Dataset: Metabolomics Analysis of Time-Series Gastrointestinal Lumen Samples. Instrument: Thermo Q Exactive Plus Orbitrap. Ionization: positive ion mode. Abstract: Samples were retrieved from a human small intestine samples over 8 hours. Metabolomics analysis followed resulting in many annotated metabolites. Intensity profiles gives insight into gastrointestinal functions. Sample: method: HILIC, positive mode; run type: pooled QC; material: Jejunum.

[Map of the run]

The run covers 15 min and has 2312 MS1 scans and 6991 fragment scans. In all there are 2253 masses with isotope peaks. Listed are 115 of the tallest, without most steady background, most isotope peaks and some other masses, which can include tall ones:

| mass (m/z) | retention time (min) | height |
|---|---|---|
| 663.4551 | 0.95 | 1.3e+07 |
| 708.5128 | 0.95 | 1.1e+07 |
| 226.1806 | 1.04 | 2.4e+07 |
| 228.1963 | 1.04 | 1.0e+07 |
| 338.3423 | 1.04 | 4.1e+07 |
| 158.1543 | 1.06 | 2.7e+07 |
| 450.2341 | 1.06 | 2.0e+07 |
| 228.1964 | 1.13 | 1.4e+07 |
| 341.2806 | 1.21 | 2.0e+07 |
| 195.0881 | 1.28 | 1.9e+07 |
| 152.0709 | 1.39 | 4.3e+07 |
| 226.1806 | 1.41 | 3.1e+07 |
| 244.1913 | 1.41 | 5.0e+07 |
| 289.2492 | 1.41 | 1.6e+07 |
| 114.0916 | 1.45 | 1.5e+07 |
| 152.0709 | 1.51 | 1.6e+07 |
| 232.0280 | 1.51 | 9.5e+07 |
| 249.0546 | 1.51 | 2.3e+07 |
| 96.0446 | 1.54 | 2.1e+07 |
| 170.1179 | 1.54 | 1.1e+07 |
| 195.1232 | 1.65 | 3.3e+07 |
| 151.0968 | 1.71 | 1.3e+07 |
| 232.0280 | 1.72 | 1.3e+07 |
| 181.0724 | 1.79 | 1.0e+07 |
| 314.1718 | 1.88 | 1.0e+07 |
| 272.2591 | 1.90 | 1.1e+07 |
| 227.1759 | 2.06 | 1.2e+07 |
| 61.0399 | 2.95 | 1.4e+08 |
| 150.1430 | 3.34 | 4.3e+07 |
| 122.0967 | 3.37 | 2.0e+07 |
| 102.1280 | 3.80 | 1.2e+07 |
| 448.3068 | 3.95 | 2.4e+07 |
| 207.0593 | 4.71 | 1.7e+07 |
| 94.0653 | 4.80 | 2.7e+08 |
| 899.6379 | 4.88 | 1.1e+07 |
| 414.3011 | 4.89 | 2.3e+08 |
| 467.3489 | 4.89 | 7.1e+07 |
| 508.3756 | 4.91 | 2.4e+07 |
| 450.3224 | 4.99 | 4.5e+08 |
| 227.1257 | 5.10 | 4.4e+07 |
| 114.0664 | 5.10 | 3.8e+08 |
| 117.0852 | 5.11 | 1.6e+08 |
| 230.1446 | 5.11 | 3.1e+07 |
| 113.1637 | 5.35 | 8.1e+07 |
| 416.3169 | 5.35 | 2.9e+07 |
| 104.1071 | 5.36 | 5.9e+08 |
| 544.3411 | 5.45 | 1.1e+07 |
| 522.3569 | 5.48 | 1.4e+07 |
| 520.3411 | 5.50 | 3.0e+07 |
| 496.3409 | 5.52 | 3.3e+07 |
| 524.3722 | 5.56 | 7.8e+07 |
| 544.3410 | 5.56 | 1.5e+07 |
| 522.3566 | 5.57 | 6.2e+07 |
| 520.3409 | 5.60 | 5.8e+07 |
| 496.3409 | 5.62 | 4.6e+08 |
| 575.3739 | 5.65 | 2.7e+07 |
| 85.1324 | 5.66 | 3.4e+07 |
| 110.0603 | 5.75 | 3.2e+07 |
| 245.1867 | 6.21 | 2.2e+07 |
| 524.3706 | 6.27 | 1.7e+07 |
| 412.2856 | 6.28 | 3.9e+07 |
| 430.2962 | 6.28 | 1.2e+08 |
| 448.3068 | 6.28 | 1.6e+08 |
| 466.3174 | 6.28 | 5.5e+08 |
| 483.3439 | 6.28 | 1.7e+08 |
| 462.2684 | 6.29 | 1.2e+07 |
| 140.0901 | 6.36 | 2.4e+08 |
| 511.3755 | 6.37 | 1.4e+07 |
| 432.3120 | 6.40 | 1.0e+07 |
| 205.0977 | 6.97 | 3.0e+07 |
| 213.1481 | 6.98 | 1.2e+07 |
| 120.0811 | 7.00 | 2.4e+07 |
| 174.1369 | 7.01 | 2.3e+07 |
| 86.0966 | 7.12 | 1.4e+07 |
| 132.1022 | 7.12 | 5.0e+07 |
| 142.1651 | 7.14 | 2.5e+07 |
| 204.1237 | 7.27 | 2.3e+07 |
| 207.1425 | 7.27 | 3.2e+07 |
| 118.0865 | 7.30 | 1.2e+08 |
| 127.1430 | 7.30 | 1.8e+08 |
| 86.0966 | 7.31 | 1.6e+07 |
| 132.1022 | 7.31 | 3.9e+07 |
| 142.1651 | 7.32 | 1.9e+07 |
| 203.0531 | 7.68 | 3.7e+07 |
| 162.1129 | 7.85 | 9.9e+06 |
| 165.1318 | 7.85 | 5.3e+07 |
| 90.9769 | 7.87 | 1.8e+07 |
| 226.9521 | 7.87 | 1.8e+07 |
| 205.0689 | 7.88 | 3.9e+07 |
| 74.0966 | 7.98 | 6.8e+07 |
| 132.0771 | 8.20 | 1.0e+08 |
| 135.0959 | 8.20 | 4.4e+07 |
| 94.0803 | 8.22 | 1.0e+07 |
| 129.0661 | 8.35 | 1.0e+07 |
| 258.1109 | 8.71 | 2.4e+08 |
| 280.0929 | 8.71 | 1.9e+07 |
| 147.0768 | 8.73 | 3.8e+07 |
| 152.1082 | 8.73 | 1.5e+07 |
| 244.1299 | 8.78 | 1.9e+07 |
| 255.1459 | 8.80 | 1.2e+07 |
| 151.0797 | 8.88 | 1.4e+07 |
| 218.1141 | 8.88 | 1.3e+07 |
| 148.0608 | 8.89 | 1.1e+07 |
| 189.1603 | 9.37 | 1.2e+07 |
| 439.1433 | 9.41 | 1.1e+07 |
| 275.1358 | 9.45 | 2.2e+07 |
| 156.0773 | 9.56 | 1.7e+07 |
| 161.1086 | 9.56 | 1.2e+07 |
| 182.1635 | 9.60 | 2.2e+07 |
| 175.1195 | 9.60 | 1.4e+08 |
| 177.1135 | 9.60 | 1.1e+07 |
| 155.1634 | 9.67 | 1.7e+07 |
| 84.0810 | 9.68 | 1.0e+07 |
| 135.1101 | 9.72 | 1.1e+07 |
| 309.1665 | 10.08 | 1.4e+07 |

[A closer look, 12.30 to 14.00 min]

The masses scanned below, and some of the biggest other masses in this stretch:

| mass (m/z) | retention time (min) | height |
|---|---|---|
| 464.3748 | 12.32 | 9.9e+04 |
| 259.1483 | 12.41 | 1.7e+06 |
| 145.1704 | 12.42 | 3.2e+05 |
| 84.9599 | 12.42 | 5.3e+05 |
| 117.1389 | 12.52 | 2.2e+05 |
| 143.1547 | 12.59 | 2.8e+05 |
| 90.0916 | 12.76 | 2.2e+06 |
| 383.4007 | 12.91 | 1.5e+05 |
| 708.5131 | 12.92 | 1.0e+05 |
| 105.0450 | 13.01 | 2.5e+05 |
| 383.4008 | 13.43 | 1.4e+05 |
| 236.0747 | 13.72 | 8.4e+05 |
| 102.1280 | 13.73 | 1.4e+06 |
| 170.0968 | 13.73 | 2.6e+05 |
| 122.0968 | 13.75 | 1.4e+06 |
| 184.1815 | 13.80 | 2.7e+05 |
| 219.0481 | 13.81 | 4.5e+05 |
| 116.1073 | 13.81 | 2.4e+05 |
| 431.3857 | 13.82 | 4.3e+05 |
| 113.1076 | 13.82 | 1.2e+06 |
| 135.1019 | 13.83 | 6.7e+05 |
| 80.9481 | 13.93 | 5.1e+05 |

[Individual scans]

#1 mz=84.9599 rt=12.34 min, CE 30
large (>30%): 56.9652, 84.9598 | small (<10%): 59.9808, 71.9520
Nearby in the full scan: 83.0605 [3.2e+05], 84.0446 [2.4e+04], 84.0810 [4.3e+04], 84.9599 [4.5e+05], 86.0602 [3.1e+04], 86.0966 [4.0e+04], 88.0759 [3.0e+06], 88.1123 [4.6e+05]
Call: Reads as inorganic or metal-containing ion. A better scan would help confirm this. Confidence 0.78.

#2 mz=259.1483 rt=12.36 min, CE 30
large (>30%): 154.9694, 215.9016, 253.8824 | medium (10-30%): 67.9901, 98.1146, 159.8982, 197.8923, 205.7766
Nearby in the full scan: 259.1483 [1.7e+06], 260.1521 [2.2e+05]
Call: Reads as inorganic or metal-containing ion. Confidence 0.80.

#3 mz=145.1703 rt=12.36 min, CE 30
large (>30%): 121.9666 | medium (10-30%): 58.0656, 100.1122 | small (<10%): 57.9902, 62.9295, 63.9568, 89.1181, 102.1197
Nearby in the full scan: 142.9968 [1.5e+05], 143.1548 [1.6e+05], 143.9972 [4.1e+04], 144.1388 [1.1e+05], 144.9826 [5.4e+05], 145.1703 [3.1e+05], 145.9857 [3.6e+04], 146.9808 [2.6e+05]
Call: Likely formula C8H20N2 ([M+H]+, ion C8H21N2+). Some main peaks are unassigned, so the spectrum may be mixed. The spectrum may be mixed.

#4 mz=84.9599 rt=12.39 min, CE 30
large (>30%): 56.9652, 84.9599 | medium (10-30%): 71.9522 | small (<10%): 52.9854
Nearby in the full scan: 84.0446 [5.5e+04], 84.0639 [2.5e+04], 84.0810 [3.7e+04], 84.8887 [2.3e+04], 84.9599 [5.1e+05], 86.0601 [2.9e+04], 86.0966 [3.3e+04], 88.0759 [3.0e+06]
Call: Reads as inorganic or metal-containing ion. A better scan would help confirm this. Confidence 0.78.

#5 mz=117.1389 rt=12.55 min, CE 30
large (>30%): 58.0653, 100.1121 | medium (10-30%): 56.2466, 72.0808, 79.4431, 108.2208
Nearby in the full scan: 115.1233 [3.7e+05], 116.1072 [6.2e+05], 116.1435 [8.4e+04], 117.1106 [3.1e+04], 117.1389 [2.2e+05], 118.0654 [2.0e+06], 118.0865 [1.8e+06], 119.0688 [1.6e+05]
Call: Likely formula C6H16N2 ([M+H]+, ion C6H17N2+). Confidence 0.98. Likely class: Organonitrogen compounds.
Annotated peaks: 58.0653 C3H8N+ loss of C3H9N; 72.0808 C4H10N+ loss of C2H7N; 100.1121 C6H14N+ loss of NH3

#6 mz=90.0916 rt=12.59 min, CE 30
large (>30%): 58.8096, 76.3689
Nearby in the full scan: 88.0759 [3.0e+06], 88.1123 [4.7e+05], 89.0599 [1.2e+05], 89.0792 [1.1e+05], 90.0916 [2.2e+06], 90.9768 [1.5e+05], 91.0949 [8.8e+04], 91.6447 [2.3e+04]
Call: Ion formula C4H12NO+; adduct and structure open. A better scan would help confirm this.

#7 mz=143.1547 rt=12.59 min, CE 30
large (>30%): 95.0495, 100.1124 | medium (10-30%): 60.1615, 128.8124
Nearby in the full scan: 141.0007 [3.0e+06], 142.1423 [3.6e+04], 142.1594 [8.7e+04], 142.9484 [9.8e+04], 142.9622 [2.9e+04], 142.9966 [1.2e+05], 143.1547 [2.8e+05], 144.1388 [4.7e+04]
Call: Likely formula C8H18N2 ([M+H]+, ion C8H19N2+). Some main peaks are unassigned, so the spectrum may be mixed.

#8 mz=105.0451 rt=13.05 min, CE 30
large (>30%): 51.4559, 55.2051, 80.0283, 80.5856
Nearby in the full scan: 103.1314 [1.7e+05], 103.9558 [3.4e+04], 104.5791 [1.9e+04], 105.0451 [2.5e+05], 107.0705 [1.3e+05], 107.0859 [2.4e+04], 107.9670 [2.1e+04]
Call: Best ion formula, uncertain: C6H5N2+. Possibly formed in the source. Some main peaks are unassigned, so the spectrum may be mixed.

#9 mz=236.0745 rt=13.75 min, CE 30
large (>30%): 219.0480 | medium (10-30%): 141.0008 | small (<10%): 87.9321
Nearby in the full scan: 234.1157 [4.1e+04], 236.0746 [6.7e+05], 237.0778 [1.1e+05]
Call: Ion formula C12H14NO2S+; adduct and structure open. Confidence 0.93.
Annotated peaks: 141.0008 C6H5O2S+ loss of C6H9N; 219.0480 C12H11O2S+ loss of NH3

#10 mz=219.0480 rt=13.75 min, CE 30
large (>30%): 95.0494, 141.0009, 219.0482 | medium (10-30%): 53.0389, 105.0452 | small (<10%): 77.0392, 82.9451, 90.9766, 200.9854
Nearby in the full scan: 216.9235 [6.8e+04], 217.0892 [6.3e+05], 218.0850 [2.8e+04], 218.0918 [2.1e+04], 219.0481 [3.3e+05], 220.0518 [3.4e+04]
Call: Likely formula C12H10O2S ([M+H]+, ion C12H11O2S+). Confidence 1.00. Likely class: Benzene and substituted derivatives.
Possible structures for C12H10O2S [M+H]+ (probability): Diphenylsulfone, O=S(=O)(c1ccccc1)c1ccccc1, p=47%; other, p=53%
Annotated peaks: 53.0389 C4H5+; 95.0494 C6H7O+; 141.0009 C6H5O2S+ loss of C6H6; 219.0482 precursor

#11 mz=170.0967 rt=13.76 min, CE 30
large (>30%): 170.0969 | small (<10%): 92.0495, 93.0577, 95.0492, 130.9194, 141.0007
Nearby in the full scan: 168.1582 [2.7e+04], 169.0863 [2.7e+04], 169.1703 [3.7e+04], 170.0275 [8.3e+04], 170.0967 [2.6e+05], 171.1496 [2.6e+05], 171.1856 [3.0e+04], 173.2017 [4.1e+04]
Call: Ion formula C12H12N+; adduct and structure open. Confidence 1.00. Likely class: Benzene and substituted derivatives.
Annotated peaks: 92.0495 C6H6N+ loss of C6H6; 93.0577 C6H7N+•; 170.0969 precursor

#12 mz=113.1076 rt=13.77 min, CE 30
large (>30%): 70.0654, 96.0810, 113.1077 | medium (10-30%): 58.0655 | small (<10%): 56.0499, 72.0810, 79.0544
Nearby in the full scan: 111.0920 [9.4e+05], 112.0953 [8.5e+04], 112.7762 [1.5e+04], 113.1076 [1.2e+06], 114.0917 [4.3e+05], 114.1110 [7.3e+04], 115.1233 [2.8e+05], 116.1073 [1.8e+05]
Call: Ion formula C6H13N2+; adduct and structure open. Confidence 1.00.
Annotated peaks: 58.0655 C3H8N+ loss of C3H5N; 70.0654 C4H8N+ loss of C2H5N; 96.0810 C6H10N+ loss of NH3; 113.1077 precursor

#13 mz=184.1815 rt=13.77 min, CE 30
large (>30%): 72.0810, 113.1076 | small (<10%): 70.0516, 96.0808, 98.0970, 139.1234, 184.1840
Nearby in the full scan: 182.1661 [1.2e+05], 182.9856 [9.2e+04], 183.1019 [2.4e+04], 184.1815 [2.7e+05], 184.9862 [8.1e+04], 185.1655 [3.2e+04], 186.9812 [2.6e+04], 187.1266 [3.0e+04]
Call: Ion formula C10H22N3+; adduct and structure open. Confidence 1.00.
Annotated peaks: 72.0810 C4H10N+; 113.1076 C6H13N2+ loss of C4H9N

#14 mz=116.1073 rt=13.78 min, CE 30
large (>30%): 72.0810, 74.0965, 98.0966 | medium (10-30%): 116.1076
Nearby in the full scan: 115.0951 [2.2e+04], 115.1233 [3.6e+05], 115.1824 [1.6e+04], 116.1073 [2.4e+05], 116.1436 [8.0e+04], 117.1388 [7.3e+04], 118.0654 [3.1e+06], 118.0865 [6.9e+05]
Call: Ion formula C6H14NO+; adduct and structure open. Confidence 1.00.
Annotated peaks: 72.0810 C4H10N+ loss of C2H4O; 74.0965 C4H12N+ loss of C2H2O; 98.0966 C6H12N+ loss of H2O; 116.1076 precursor

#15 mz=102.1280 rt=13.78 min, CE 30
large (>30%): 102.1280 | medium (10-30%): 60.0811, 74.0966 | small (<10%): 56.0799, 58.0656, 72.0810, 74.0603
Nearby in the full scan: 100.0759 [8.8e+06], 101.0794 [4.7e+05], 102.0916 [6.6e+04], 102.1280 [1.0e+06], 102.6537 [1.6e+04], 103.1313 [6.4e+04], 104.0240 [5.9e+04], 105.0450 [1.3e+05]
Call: Ion formula C6H16N+; adduct and structure open. Confidence 1.00. Likely class: Organonitrogen compounds.
Annotated peaks: 58.0656 C3H8N+ loss of C3H8; 60.0811 C3H10N+ loss of C3H6; 72.0810 C4H10N+ loss of C2H6; 74.0966 C4H12N+ loss of C2H4; 102.1280 precursor

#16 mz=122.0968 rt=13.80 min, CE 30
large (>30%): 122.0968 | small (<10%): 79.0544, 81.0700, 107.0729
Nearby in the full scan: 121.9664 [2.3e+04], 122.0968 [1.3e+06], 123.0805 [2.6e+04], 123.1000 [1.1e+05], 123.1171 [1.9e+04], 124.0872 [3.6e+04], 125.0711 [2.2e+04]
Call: Ion formula C8H12N+; adduct and structure open. Confidence 1.00.
Annotated peaks: 79.0544 C6H7+ loss of C2H5N; 81.0700 C6H9+ loss of C2H3N; 107.0729 C7H9N+•; 122.0968 precursor

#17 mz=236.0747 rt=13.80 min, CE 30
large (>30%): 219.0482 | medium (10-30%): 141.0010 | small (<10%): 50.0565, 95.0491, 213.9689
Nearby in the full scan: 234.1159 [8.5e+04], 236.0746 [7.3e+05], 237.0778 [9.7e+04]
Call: C12H10O2S, seen as [M+NH4]+; assigned to Diphenylsulfone, O=S(=O)(c1ccccc1)c1ccccc1. Confidence 0.95. Likely class: Benzene and substituted derivatives.
Possible structures for C12H10O2S [M+NH4]+ (probability): Diphenylsulfone, O=S(=O)(c1ccccc1)c1ccccc1, p=95%; other, p=5%
Annotated peaks: 95.0491 C6H7O+; 141.0010 C6H5O2S+ (*S(=O)(=O)c1ccccc1); 219.0482 C12H11O2S+ loss of NH3

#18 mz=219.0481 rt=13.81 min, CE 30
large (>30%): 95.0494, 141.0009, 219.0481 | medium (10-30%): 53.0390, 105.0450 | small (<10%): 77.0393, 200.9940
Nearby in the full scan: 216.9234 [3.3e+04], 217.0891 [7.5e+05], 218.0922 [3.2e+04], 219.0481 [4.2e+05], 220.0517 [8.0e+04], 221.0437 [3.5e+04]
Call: Likely formula C12H10O2S ([M+H]+, ion C12H11O2S+). Confidence 1.00. Likely class: Benzene and substituted derivatives.
Possible structures for C12H10O2S [M+H]+ (probability): Diphenylsulfone, O=S(=O)(c1ccccc1)c1ccccc1, p=47%; other, p=53%
Annotated peaks: 53.0390 C4H5+; 77.0393 C6H5+; 95.0494 C6H7O+; 141.0009 C6H5O2S+ loss of C6H6; 219.0481 precursor

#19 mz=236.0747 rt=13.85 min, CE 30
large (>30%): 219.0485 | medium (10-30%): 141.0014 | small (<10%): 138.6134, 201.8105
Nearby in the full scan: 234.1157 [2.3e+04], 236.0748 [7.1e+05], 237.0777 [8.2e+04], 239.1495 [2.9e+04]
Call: Ion formula C12H14NO2S+; adduct and structure open. Confidence 0.91.
Annotated peaks: 141.0014 C6H5O2S+ loss of C6H9N; 219.0485 C12H11O2S+ loss of NH3

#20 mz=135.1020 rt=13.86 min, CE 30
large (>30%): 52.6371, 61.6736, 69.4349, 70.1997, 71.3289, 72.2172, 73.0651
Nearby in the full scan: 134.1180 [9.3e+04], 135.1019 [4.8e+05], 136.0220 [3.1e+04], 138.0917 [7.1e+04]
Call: Ion formula C6H15O3+; adduct and structure open. A better scan would help confirm this. Some main peaks are unassigned, so the spectrum may be mixed.

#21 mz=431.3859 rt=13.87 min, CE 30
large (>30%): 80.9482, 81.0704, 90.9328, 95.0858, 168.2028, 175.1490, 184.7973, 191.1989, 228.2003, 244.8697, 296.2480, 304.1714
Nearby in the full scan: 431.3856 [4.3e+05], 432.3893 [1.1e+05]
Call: Best ion formula, uncertain: C24H51N2O4+. A better scan would help confirm this. Some main peaks are unassigned, so the spectrum may be mixed.

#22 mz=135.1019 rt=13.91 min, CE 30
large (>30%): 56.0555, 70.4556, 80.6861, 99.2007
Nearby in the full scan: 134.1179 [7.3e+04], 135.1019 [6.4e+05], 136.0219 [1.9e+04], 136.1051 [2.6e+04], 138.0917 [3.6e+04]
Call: Ion formula C6H15O3+; adduct and structure open. A better scan would help confirm this. Some main peaks are unassigned, so the spectrum may be mixed.

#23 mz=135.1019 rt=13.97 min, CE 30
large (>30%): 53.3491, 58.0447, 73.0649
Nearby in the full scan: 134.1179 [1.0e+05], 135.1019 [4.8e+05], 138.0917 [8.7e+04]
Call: Ion formula C6H15O3+; adduct and structure open. A better scan would help confirm this. Some main peaks are unassigned, so the spectrum may be mixed.

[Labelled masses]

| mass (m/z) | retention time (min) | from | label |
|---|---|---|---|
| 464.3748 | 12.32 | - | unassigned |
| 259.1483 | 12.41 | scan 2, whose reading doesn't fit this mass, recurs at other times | unassigned (perhaps background, or a peak's tail) |
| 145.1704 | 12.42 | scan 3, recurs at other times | probably C8H20N2 [M+H]+ (the spectrum may be mixed) (perhaps background, or a peak's tail) |
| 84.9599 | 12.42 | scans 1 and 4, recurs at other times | probably an inorganic or metal-containing ion (perhaps background, or a peak's tail) |
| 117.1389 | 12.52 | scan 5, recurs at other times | probably C6H16N2 [M+H]+ (perhaps background, or a peak's tail) |
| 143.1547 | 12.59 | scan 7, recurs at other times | probably C8H18N2 [M+H]+ (the spectrum may be mixed) (perhaps background, or a peak's tail) |
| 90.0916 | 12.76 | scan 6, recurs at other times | probably C4H12NO+ (perhaps background, or a peak's tail) |
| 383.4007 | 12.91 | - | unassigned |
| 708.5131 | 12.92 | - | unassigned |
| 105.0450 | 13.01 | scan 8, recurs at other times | tentatively C6H5N2+ (the spectrum may be mixed) (perhaps background, or a peak's tail) |
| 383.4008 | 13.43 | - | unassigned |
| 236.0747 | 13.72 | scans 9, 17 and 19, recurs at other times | Diphenylsulfone, C12H10O2S [M+NH4]+, usually a lab contaminant (perhaps background, or a peak's tail) |
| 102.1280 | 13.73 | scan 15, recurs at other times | C6H16N+ (perhaps background, or a peak's tail) |
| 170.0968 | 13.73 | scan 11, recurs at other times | C12H12N+ (perhaps background, or a peak's tail) |
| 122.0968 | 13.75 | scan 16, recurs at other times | C8H12N+ (perhaps background, or a peak's tail) |
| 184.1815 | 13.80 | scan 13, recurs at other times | C10H22N3+ (perhaps background, or a peak's tail) |
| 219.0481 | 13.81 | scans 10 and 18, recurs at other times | probably C12H10O2S [M+H]+ (perhaps background, or a peak's tail) |
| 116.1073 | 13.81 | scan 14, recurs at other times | C6H14NO+ (perhaps background, or a peak's tail) |
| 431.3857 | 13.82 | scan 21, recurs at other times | tentatively C24H51N2O4+ (the spectrum may be mixed) (perhaps background, or a peak's tail) |
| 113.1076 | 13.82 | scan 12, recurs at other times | C6H13N2+ (perhaps background, or a peak's tail) |
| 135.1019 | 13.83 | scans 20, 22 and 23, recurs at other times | probably C6H15O3+ (the spectrum may be mixed) (perhaps background, or a peak's tail) |
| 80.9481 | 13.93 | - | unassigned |